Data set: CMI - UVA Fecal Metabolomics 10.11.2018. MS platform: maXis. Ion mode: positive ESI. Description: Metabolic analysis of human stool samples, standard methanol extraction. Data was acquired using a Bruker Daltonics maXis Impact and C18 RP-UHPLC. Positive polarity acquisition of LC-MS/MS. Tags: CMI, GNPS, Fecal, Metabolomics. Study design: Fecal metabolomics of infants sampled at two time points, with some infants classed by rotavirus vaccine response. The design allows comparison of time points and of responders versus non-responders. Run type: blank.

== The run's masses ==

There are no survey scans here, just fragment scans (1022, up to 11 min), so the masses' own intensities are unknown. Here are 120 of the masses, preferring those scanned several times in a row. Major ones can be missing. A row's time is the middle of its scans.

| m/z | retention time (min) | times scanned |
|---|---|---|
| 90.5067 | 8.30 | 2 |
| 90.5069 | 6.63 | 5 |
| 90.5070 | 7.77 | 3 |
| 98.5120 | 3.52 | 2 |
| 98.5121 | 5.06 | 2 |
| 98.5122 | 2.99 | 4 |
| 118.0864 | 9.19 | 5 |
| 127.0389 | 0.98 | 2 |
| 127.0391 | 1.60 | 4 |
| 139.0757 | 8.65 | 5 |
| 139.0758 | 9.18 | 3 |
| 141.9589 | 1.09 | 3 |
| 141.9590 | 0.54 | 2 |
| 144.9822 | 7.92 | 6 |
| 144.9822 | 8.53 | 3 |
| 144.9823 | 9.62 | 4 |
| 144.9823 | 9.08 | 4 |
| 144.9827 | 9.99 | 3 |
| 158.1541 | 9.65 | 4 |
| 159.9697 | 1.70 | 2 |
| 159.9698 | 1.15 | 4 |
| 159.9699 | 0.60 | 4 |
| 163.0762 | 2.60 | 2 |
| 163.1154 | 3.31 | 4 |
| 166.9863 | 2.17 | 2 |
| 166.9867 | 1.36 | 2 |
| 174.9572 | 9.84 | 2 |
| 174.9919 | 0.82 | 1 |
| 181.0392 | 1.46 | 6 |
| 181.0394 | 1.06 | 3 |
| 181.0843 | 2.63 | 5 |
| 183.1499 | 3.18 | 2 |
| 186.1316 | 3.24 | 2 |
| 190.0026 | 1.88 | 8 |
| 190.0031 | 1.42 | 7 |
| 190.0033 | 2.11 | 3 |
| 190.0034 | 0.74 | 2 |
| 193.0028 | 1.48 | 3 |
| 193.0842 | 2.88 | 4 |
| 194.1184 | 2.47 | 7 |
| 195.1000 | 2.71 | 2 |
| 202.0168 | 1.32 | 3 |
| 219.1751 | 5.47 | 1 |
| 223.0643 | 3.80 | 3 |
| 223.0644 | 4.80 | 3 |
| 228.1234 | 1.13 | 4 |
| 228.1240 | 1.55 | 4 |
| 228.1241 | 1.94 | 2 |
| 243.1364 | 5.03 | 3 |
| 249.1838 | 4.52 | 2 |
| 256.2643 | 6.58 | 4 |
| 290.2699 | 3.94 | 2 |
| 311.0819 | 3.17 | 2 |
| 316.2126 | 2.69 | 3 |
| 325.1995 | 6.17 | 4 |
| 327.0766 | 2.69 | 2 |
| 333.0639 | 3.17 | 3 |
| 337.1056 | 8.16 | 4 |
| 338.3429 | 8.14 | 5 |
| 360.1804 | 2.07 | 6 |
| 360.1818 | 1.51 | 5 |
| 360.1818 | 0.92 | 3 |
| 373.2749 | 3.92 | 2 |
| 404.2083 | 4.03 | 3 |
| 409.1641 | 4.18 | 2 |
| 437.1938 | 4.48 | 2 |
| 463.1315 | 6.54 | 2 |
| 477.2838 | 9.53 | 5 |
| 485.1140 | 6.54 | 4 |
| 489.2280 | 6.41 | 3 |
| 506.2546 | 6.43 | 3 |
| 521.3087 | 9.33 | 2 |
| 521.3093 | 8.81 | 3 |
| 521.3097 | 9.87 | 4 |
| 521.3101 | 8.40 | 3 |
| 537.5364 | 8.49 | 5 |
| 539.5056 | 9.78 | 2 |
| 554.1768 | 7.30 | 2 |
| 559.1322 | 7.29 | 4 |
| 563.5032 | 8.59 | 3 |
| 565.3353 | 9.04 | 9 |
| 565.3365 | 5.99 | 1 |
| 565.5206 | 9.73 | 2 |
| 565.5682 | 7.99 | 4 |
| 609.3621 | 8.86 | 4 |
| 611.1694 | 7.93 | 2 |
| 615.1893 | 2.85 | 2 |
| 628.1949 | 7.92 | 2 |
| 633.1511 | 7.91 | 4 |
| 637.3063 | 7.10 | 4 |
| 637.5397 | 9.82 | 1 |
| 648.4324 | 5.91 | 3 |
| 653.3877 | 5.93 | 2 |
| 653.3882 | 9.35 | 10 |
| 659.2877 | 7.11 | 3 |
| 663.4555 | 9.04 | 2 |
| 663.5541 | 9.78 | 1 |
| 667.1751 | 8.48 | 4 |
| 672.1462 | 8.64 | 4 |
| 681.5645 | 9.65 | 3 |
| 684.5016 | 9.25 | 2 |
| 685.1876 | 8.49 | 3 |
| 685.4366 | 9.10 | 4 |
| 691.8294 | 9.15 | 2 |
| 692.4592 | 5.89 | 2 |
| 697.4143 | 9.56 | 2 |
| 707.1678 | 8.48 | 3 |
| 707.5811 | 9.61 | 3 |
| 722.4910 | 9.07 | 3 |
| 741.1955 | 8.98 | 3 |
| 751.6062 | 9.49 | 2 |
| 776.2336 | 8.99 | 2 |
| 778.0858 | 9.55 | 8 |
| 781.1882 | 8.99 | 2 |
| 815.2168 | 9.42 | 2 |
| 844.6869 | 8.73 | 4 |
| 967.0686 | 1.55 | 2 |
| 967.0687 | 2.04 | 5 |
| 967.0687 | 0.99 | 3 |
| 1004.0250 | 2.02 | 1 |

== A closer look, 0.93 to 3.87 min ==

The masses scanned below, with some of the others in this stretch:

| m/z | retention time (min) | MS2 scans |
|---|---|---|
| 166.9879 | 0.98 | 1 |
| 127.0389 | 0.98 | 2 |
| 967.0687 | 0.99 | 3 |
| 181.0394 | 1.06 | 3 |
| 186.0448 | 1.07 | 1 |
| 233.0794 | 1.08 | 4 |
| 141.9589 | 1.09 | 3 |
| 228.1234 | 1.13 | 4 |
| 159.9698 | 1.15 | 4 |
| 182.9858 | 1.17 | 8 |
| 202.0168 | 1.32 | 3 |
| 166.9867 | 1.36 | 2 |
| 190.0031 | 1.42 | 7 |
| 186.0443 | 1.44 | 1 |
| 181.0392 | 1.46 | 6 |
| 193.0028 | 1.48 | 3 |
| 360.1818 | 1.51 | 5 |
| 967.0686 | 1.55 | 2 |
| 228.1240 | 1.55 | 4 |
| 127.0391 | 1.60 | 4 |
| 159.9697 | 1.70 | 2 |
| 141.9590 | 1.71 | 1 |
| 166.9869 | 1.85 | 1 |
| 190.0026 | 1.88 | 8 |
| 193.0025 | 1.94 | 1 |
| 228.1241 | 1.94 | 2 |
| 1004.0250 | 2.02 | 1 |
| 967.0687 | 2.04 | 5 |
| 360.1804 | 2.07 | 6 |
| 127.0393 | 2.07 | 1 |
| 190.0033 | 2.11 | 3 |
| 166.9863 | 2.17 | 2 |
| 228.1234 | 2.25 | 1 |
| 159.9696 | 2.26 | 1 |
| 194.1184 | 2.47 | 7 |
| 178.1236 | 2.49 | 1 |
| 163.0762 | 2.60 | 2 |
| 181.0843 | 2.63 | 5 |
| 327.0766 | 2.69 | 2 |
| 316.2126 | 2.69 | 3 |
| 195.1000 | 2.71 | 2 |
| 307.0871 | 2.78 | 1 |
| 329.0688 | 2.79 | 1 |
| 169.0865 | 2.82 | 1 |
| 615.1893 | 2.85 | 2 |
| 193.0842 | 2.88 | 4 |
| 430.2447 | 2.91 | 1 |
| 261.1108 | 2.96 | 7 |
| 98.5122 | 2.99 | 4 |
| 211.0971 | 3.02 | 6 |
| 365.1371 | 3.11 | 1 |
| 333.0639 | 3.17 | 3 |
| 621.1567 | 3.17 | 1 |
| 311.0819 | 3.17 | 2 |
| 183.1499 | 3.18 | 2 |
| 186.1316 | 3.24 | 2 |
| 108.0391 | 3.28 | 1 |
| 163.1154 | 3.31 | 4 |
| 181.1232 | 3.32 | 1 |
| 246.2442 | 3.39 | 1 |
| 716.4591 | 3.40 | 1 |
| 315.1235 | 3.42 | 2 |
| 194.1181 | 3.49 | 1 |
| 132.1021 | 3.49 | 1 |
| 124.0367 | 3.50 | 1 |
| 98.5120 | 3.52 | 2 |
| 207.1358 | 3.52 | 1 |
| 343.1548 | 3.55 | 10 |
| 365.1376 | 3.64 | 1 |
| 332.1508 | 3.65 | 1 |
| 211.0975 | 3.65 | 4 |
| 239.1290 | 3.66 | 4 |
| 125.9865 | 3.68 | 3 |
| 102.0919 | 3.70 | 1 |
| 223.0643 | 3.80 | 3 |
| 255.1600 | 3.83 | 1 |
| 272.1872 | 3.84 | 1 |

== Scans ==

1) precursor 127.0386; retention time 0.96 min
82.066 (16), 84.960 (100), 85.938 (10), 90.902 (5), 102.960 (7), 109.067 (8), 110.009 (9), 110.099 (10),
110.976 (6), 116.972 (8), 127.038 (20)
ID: Tentative composition C6H7O3+. This scan alone may not settle the call. Some main peaks are unassigned, so the spectrum may be mixed.

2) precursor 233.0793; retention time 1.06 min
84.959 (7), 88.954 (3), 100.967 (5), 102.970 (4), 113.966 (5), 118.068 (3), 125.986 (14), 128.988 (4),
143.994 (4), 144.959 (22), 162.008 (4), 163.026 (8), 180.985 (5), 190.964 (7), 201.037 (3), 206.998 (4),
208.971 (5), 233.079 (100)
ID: Ion formula C11H14NaO4+; adduct and structure open. This ion alone may not settle the call.

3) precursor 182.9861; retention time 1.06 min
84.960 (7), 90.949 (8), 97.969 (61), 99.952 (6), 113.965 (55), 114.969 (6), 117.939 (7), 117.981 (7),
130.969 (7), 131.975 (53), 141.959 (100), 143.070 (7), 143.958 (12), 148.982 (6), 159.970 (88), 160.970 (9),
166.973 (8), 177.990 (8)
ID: Likely inorganic or metal-containing ion.

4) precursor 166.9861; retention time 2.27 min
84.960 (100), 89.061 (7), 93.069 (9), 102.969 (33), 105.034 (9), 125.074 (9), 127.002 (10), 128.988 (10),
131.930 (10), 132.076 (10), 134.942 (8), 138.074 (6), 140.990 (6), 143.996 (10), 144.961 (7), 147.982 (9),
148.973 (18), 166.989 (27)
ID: Likely inorganic or metal-containing ion. This scan alone may not settle the call.

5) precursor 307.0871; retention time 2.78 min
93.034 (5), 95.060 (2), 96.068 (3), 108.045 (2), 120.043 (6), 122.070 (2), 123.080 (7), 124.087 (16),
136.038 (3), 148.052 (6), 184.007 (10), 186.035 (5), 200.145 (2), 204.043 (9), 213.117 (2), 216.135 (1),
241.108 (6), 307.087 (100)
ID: [M+H]+ of C13H14N4O3S, probably Cc1cc(C)nc(NS(=O)(=O)c2ccc(NC=O)cc2)n1.
Ranked candidates for C13H14N4O3S [M+H]+:
Cc1cc(C)nc(NS(=O)(=O)c2ccc(NC=O)cc2)n1, p=72%
something else, p=28%
Assigned peaks:
93.034 = C6H5O+
95.060 = C5H7N2+
108.045 = C6H6NO+
120.043 = C5H4N4+•
124.087 = C6H10N3+ (piece *Nc1nc(C)cc(C)n1)
184.007 = C7H6NO3S+ (piece *S(=O)(=O)c1ccc(NC=O)cc1)
186.035 = C8H10O3S+•
204.043 = C6H10N3O3S+
241.108 = C13H13N4O+ (H2O2S lost)
307.087 = C13H15N4O3S+ precursor

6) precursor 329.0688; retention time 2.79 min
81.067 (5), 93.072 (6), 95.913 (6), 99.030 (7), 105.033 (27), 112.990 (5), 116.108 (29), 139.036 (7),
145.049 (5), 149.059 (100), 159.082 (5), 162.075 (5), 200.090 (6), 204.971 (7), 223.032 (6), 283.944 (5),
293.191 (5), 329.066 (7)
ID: Elutes with scan 5, and the two masses fit one molecule, C13H14N4O3S, as [M+H]+ there and [M+Na]+ here. So this ion is probably C13H14N4NaO3S+.
Assigned peaks:
105.033 = C7H5O+
139.036 = C5H8NaO3+
145.049 = C5H6N4Na+
149.059 = C9H9O2+
159.082 = C11H11O+
329.066 = C13H14N4NaO3S+ precursor

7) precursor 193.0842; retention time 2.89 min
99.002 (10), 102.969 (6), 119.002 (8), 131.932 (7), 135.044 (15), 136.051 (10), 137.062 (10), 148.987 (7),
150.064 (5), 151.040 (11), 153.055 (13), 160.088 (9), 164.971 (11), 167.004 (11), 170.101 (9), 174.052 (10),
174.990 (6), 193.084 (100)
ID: Tentative composition C9H14NaO3+. This ion alone may not settle the call.

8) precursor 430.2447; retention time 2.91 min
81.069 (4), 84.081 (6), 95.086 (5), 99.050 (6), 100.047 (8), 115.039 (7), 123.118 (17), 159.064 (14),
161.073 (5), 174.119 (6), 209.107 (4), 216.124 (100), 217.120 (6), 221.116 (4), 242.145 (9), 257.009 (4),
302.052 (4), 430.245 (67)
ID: [M+H]+ of C21H35NO8, probably COC(=O)CCC(=O)OCCN1C(C)(C)CC(OC(=O)CCC(=O)OC)CC1(C)C. This scan alone may not settle the call.
Ranked candidates for C21H35NO8 [M+H]+:
COC(=O)CCC(=O)OCCN1C(C)(C)CC(OC(=O)CCC(=O)OC)CC1(C)C, p=73%
something else, p=27%
Assigned peaks:
84.081 = C5H10N+ tetrahydropyridinium (piperidine type)
95.086 = C7H11+
115.039 = C5H7O3+ (piece *C(=O)CCC(=O)OC)
123.118 = C9H15+
159.064 = C7H11O4+ (piece *CCOC(=O)CCC(=O)OC)
216.124 = C10H18NO4+
430.245 = C21H36NO8+ precursor

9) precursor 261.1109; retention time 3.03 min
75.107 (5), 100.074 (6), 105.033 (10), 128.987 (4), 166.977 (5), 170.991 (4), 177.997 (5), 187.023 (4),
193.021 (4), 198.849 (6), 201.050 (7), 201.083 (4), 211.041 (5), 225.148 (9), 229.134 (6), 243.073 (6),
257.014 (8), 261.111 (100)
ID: Tentative composition C13H18NaO4+. This ion alone may not settle the call.

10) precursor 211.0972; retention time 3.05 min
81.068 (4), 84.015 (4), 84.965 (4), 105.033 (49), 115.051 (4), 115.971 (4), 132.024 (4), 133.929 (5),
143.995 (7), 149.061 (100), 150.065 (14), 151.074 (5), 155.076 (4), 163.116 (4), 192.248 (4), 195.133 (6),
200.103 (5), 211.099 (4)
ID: [M+H]+ of C11H14O4, probably 2-(2-Hydroxyethoxy)ethyl benzoate, O=C(OCCOCCO)c1ccccc1. This scan alone may not settle the call.
Ranked candidates for C11H14O4 [M+H]+:
2-(2-Hydroxyethoxy)ethyl benzoate, O=C(OCCOCCO)c1ccccc1, p=77%
something else, p=23%
Assigned peaks:
105.033 = C7H5O+ benzoyl
149.061 = C9H9O2+ (piece *CCOC(=O)c1ccccc1)
211.099 = C11H15O4+ precursor

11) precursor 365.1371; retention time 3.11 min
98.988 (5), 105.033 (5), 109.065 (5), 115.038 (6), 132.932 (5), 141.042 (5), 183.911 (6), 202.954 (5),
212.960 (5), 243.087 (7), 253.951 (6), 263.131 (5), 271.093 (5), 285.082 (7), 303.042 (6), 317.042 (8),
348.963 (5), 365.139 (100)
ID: Tentative composition C20H22NaO5+. This ion alone may not settle the call.

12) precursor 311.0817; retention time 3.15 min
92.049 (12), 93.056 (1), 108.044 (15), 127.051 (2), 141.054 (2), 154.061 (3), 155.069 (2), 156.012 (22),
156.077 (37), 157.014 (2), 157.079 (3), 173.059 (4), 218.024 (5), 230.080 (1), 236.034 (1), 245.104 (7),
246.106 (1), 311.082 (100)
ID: [M+H]+, C12H14N4O4S, COc1cc(NS(=O)(=O)c2ccc(N)cc2)nc(OC)n1, Sulfadimethoxine [level 2] Could also be Sulfadoxine (COc1ncnc(NS(=O)(=O)c2ccc(N)cc2)c1OC).
Assigned peaks:
92.049 = C6H6N+
93.056 = C3H9O3+
108.044 = C6H6NO+
127.051 = C5H7N2O2+
154.061 = C6H8N3O2+
156.012 = C6H6NO2S+
156.077 = C6H10N3O2+
218.024 = C6H8N3O4S+ (C6H7N lost)
245.104 = C12H13N4O2+ (H2O2S lost)
311.082 = C12H15N4O4S+ precursor

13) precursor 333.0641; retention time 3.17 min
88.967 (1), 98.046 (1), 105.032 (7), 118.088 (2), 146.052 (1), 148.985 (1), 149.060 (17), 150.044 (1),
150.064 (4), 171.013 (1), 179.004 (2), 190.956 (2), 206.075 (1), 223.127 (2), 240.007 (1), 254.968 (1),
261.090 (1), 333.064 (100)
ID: Elutes with scan 12, and the two masses fit one molecule, C12H14N4O4S, as [M+H]+ there and [M+Na]+ here. [M+Na]+ of C12H14N4O4S; best candidate, uncertain: Sulfadimethoxine, COc1cc(NS(=O)(=O)c2ccc(N)cc2)nc(OC)n1. This ion alone may not settle the call.
Assigned peaks:
88.967 = H2NaO2S+
105.032 = C5H6NaO+
149.060 = C9H9O2+
206.075 = C10H12N3S+
333.064 = C12H14N4NaO4S+ precursor

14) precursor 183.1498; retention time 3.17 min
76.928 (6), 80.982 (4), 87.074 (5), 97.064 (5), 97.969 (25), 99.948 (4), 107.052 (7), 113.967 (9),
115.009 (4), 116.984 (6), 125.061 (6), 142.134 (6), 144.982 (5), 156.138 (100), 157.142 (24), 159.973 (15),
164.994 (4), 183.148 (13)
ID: C10H19N2O+; most likely C10H18N2O as [M+H]+. No structure assigned. This scan alone may not settle the call.
Assigned peaks:
97.064 = C6H9O+ (C4H10N2 lost)
156.138 = C9H18NO+ (HCN lost)
183.148 = C10H19N2O+ precursor

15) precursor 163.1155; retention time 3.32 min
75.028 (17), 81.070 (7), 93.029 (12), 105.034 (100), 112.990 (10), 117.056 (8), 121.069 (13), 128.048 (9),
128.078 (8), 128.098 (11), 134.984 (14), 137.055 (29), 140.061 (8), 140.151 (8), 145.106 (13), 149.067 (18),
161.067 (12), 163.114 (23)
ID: Tentative composition C8H19OS+. This scan alone may not settle the call. Some main peaks are unassigned, so the spectrum may be mixed.

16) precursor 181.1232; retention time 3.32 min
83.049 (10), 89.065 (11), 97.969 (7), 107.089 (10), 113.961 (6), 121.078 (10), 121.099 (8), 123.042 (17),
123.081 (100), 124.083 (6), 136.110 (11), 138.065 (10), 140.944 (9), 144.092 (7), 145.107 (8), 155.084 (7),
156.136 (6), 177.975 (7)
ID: C11H17O2+; most likely C11H16O2 as [M+H]+. No structure assigned.
Assigned peaks:
83.049 = C5H7O+ (C6H10O lost)
123.081 = C8H11O+ (C3H6O lost)

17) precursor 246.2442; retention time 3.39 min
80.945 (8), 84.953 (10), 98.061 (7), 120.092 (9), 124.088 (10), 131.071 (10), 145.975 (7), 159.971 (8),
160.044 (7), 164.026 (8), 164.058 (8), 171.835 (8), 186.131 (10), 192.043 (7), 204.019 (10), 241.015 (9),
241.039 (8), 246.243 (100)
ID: Tentative composition C14H32NO2+. This scan alone may not settle the call.

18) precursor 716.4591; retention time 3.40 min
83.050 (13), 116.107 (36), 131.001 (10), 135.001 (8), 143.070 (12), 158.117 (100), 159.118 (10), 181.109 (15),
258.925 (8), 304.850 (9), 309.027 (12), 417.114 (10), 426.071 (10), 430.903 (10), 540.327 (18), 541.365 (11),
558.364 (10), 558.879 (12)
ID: Tentative composition C37H66NO12+.
Assigned peaks:
83.050 = C5H7O+
116.107 = C6H14NO+
143.070 = C7H11O3+
158.117 = C8H16NO2+
181.109 = C10H15NO2+•
540.327 = C29H48O9+•
541.365 = C29H51NO8+•
558.364 = C29H52NO9+

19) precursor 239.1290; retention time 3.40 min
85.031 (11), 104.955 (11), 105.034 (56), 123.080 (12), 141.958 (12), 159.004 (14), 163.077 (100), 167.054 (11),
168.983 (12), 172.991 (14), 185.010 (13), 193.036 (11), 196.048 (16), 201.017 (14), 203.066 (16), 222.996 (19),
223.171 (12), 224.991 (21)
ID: C13H19O4+; most likely C13H18O4 as [M+H]+. No structure assigned. Some main peaks are unassigned, so the spectrum may be mixed.

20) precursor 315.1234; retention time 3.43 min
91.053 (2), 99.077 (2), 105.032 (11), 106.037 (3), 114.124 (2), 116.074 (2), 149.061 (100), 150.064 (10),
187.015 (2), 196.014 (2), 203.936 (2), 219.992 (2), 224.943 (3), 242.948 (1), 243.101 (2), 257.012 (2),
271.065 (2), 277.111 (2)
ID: [M+H]+ of C18H18O5; a weak lead is Diethylene glycol dibenzoate, O=C(OCCOCCOC(=O)c1ccccc1)c1ccccc1 or something close to it. This scan alone may not settle the call.
Ranked candidates for C18H18O5 [M+H]+:
Diethylene glycol dibenzoate, O=C(OCCOCCOC(=O)c1ccccc1)c1ccccc1, p=46%
something else, p=54%
Assigned peaks:
149.061 = C9H9O2+

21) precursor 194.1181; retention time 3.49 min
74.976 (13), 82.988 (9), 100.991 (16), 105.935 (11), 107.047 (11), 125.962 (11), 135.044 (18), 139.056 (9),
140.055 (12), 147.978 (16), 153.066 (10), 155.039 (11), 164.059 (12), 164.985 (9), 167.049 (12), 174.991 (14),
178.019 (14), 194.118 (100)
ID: Tentative composition C11H16NO2+.

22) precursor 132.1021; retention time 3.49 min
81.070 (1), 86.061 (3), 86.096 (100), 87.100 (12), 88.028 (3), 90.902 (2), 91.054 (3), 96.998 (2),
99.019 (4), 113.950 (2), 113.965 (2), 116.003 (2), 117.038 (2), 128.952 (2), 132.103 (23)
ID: [M+H]+ of C6H13NO2; a weak lead is Leucine, CC(C)CC(N)C(=O)O or something close to it. Likely class: Carboxylic acids and derivatives. This scan alone may not settle the call.
Assigned peaks:
86.096 = C5H12N+ (CH2O2 lost)
132.103 = C6H14NO2+ precursor

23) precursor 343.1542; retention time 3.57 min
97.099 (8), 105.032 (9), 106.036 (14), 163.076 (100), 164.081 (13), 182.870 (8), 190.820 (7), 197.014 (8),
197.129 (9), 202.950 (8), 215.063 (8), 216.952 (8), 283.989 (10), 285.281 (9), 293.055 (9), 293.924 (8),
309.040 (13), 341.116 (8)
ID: [M+H]+ of C20H22O5; best candidate, uncertain: Di(propylene glycol) dibenzoate, CC(COCC(C)OC(=O)c1ccccc1)OC(=O)c1ccccc1.
Ranked candidates for C20H22O5 [M+H]+:
Di(propylene glycol) dibenzoate, CC(COCC(C)OC(=O)c1ccccc1)OC(=O)c1ccccc1, p=52%
something else, p=48%
Assigned peaks:
163.076 = C10H11O2+

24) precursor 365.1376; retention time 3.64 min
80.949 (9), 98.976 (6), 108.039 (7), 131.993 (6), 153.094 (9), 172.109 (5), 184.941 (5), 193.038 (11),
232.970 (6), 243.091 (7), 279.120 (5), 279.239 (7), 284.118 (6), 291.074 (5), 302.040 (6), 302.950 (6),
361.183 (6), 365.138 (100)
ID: Tentative composition C20H22NaO5+. This scan alone may not settle the call.

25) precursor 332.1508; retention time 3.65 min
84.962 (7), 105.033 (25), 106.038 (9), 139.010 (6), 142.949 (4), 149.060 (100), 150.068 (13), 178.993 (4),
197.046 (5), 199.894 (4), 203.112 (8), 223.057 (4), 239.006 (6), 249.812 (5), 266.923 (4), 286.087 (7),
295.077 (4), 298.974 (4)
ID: Ion formula C18H22NO5+; adduct and structure open. This scan alone may not settle the call.
Assigned peaks:
105.033 = C7H5O+
149.060 = C9H9O2+
150.068 = C9H10O2+•
197.046 = C9H9O5+

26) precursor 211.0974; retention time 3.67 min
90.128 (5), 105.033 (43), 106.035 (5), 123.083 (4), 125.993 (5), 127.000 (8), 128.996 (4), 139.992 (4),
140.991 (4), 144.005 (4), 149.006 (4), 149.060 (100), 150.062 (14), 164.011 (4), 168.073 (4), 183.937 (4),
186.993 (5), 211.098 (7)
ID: [M+H]+ of C11H14O4; best candidate, uncertain: 2-(2-Hydroxyethoxy)ethyl benzoate, O=C(OCCOCCO)c1ccccc1. Likely class: Benzene and substituted derivatives. This scan alone may not settle the call.
Ranked candidates for C11H14O4 [M+H]+:
2-(2-Hydroxyethoxy)ethyl benzoate, O=C(OCCOCCO)c1ccccc1, p=66%
something else, p=34%
Assigned peaks:
105.033 = C7H5O+
149.060 = C9H9O2+ (C2H6O2 lost)
211.098 = C11H15O4+ precursor

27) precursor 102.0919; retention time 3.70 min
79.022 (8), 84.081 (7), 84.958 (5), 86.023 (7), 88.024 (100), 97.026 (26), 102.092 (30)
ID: Tentative composition C5H12NO+. Possibly formed in the source. Some main peaks are unassigned, so the spectrum may be mixed.

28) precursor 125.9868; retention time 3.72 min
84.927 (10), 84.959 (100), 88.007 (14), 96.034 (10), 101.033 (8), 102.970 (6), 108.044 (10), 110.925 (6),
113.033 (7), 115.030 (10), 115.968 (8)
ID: Reads as calcium adduct ion (CaC3H4NO2+). This scan alone may not settle the call.

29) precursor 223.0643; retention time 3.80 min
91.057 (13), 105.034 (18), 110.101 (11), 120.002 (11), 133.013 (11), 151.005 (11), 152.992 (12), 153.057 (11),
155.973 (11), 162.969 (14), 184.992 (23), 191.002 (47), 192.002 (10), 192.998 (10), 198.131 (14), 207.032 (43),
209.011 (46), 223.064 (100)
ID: Tentative composition C9H19S3+. This scan alone may not settle the call. Some main peaks are unassigned, so the spectrum may be mixed.

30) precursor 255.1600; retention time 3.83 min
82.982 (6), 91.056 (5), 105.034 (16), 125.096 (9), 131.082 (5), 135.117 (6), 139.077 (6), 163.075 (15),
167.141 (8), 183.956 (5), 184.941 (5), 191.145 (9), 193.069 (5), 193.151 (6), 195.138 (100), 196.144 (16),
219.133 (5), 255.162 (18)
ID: Tentative composition C14H23O4+.
Assigned peaks:
105.034 = C7H5O+
125.096 = C8H13O+
135.117 = C10H15+
195.138 = C12H19O2+ (C2H4O2 lost)
255.162 = C14H23O4+ precursor

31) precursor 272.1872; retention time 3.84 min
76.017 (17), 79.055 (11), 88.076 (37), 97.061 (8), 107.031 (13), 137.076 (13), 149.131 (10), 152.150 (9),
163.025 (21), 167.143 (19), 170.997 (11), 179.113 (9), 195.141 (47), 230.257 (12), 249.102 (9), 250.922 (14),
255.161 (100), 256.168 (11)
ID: Neutral losses: NH3 to 255.161. Low-mass fragments fit 88.076 C4H10NO+, 79.055 C6H7+. No formula scored well. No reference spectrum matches.

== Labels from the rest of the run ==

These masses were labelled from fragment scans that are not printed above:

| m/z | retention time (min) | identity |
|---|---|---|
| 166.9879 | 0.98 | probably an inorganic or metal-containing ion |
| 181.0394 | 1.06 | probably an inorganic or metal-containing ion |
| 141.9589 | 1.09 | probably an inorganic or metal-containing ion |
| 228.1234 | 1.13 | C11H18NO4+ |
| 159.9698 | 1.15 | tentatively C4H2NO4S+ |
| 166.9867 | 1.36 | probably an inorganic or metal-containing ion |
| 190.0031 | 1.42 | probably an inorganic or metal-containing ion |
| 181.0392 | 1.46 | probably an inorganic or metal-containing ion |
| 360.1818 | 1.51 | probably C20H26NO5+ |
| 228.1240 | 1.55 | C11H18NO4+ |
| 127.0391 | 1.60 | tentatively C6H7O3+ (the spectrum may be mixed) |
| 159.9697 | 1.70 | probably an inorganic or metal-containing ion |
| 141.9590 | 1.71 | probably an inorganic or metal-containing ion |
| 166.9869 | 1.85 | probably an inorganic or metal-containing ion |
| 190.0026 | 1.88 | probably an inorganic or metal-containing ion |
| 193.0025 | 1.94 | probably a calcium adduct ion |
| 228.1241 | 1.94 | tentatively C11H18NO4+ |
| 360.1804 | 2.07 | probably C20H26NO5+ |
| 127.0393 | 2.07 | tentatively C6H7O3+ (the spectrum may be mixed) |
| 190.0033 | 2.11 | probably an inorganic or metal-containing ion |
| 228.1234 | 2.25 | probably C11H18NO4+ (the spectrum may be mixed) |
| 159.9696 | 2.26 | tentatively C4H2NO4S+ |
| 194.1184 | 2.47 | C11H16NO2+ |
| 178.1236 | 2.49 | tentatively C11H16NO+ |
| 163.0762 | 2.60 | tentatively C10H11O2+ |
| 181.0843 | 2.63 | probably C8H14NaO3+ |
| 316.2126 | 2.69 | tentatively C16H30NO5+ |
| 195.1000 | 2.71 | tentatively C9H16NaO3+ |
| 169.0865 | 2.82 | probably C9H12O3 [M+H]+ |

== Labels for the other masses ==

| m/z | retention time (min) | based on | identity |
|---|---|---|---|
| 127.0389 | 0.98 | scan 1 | tentatively C6H7O3+ (the spectrum may be mixed) |
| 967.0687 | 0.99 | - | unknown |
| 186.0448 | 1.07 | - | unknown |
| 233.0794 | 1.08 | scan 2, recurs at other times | probably C11H14NaO4+ (perhaps background, or a peak's tail) |
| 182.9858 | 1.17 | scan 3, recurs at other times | probably an inorganic or metal-containing ion (perhaps background, or a peak's tail) |
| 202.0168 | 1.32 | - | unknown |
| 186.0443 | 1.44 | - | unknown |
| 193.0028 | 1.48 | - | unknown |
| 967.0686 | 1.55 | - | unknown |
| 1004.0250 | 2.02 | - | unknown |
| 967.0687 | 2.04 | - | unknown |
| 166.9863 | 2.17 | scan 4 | probably an inorganic or metal-containing ion |
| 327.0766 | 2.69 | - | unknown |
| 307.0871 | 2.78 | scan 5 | likely Cc1cc(C)nc(NS(=O)(=O)c2ccc(NC=O)cc2)n1, C13H14N4O3S [M+H]+ |
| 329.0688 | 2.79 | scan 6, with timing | probably [M+Na]+ of the molecule that gives 307.0871 (likely Cc1cc(C)nc(NS(=O)(=O)c2ccc(NC=O)cc2)n1) |
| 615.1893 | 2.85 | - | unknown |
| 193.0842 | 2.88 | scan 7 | tentatively C9H14NaO3+ |
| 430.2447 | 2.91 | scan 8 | likely COC(=O)CCC(=O)OCCN1C(C)(C)CC(OC(=O)CCC(=O)OC)CC1(C)C, C21H35NO8 [M+H]+, usually a lab contaminant |
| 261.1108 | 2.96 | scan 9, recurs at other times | tentatively C13H18NaO4+ (perhaps background, or a peak's tail) |
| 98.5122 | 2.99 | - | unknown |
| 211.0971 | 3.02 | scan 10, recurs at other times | likely 2-(2-Hydroxyethoxy)ethyl benzoate, C11H14O4 [M+H]+, usually a lab contaminant (perhaps background, or a peak's tail) |
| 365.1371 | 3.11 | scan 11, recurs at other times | tentatively C20H22NaO5+ (perhaps background, or a peak's tail) |
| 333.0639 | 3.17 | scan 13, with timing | probably [M+Na]+ of the molecule that gives 311.0819 (putatively Sulfadimethoxine or an isomer), often an added standard |
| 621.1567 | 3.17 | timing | probably [2M+H]+ of the molecule that gives 311.0819 (putatively Sulfadimethoxine or an isomer), often an added standard |
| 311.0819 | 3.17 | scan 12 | putatively Sulfadimethoxine or an isomer, C12H14N4O4S [M+H]+, often an added standard |
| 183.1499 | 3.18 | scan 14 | probably C10H18N2O [M+H]+ |
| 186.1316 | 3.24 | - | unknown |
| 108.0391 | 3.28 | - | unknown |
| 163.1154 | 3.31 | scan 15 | tentatively C8H19OS+ (the spectrum may be mixed) |
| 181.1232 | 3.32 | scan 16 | probably C11H16O2 [M+H]+ |
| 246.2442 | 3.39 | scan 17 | tentatively C14H32NO2+ |
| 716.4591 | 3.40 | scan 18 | tentatively C37H66NO12+ |
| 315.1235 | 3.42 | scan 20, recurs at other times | tentatively Diethylene glycol dibenzoate or an isomer, C18H18O5 [M+H]+, usually a lab contaminant (perhaps background, or a peak's tail) |
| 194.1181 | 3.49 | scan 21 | tentatively C11H16NO2+ |
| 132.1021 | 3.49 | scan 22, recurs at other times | tentatively Leucine or an isomer, C6H13NO2 [M+H]+ (perhaps background, or a peak's tail) |
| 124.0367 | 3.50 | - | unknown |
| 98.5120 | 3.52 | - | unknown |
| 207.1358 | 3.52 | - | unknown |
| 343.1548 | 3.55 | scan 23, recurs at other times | tentatively Di(propylene glycol) dibenzoate, C20H22O5 [M+H]+, usually a lab contaminant (perhaps background, or a peak's tail) |
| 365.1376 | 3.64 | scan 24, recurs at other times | tentatively C20H22NaO5+ (perhaps background, or a peak's tail) |
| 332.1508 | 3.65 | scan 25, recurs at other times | probably C18H22NO5+ (perhaps background, or a peak's tail) |
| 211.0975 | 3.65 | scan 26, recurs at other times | tentatively 2-(2-Hydroxyethoxy)ethyl benzoate, C11H14O4 [M+H]+, usually a lab contaminant (perhaps background, or a peak's tail) |
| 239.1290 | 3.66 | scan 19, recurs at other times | probably C13H18O4 [M+H]+ (the spectrum may be mixed) (perhaps background, or a peak's tail) |
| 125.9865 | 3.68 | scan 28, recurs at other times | probably a calcium adduct ion (perhaps background, or a peak's tail) |
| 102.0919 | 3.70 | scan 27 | tentatively C5H12NO+ (the spectrum may be mixed) |
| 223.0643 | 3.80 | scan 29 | tentatively C9H19S3+ (the spectrum may be mixed) |
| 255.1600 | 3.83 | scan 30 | tentatively C14H23O4+ |
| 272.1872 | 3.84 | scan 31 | unknown |

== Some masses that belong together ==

- At 2.78 min, 2 masses probably come from one molecule, likely Cc1cc(C)nc(NS(=O)(=O)c2ccc(NC=O)cc2)n1 (C13H14N4O3S): 307.0871 [M+H]+ and 329.0688 [M+Na]+.
- At 3.17 min, 3 masses probably come from one molecule, putatively Sulfadimethoxine or an isomer (C12H14N4O4S), often an added standard: 311.0819 [M+H]+, 333.0639 [M+Na]+ and 621.1567 [2M+H]+.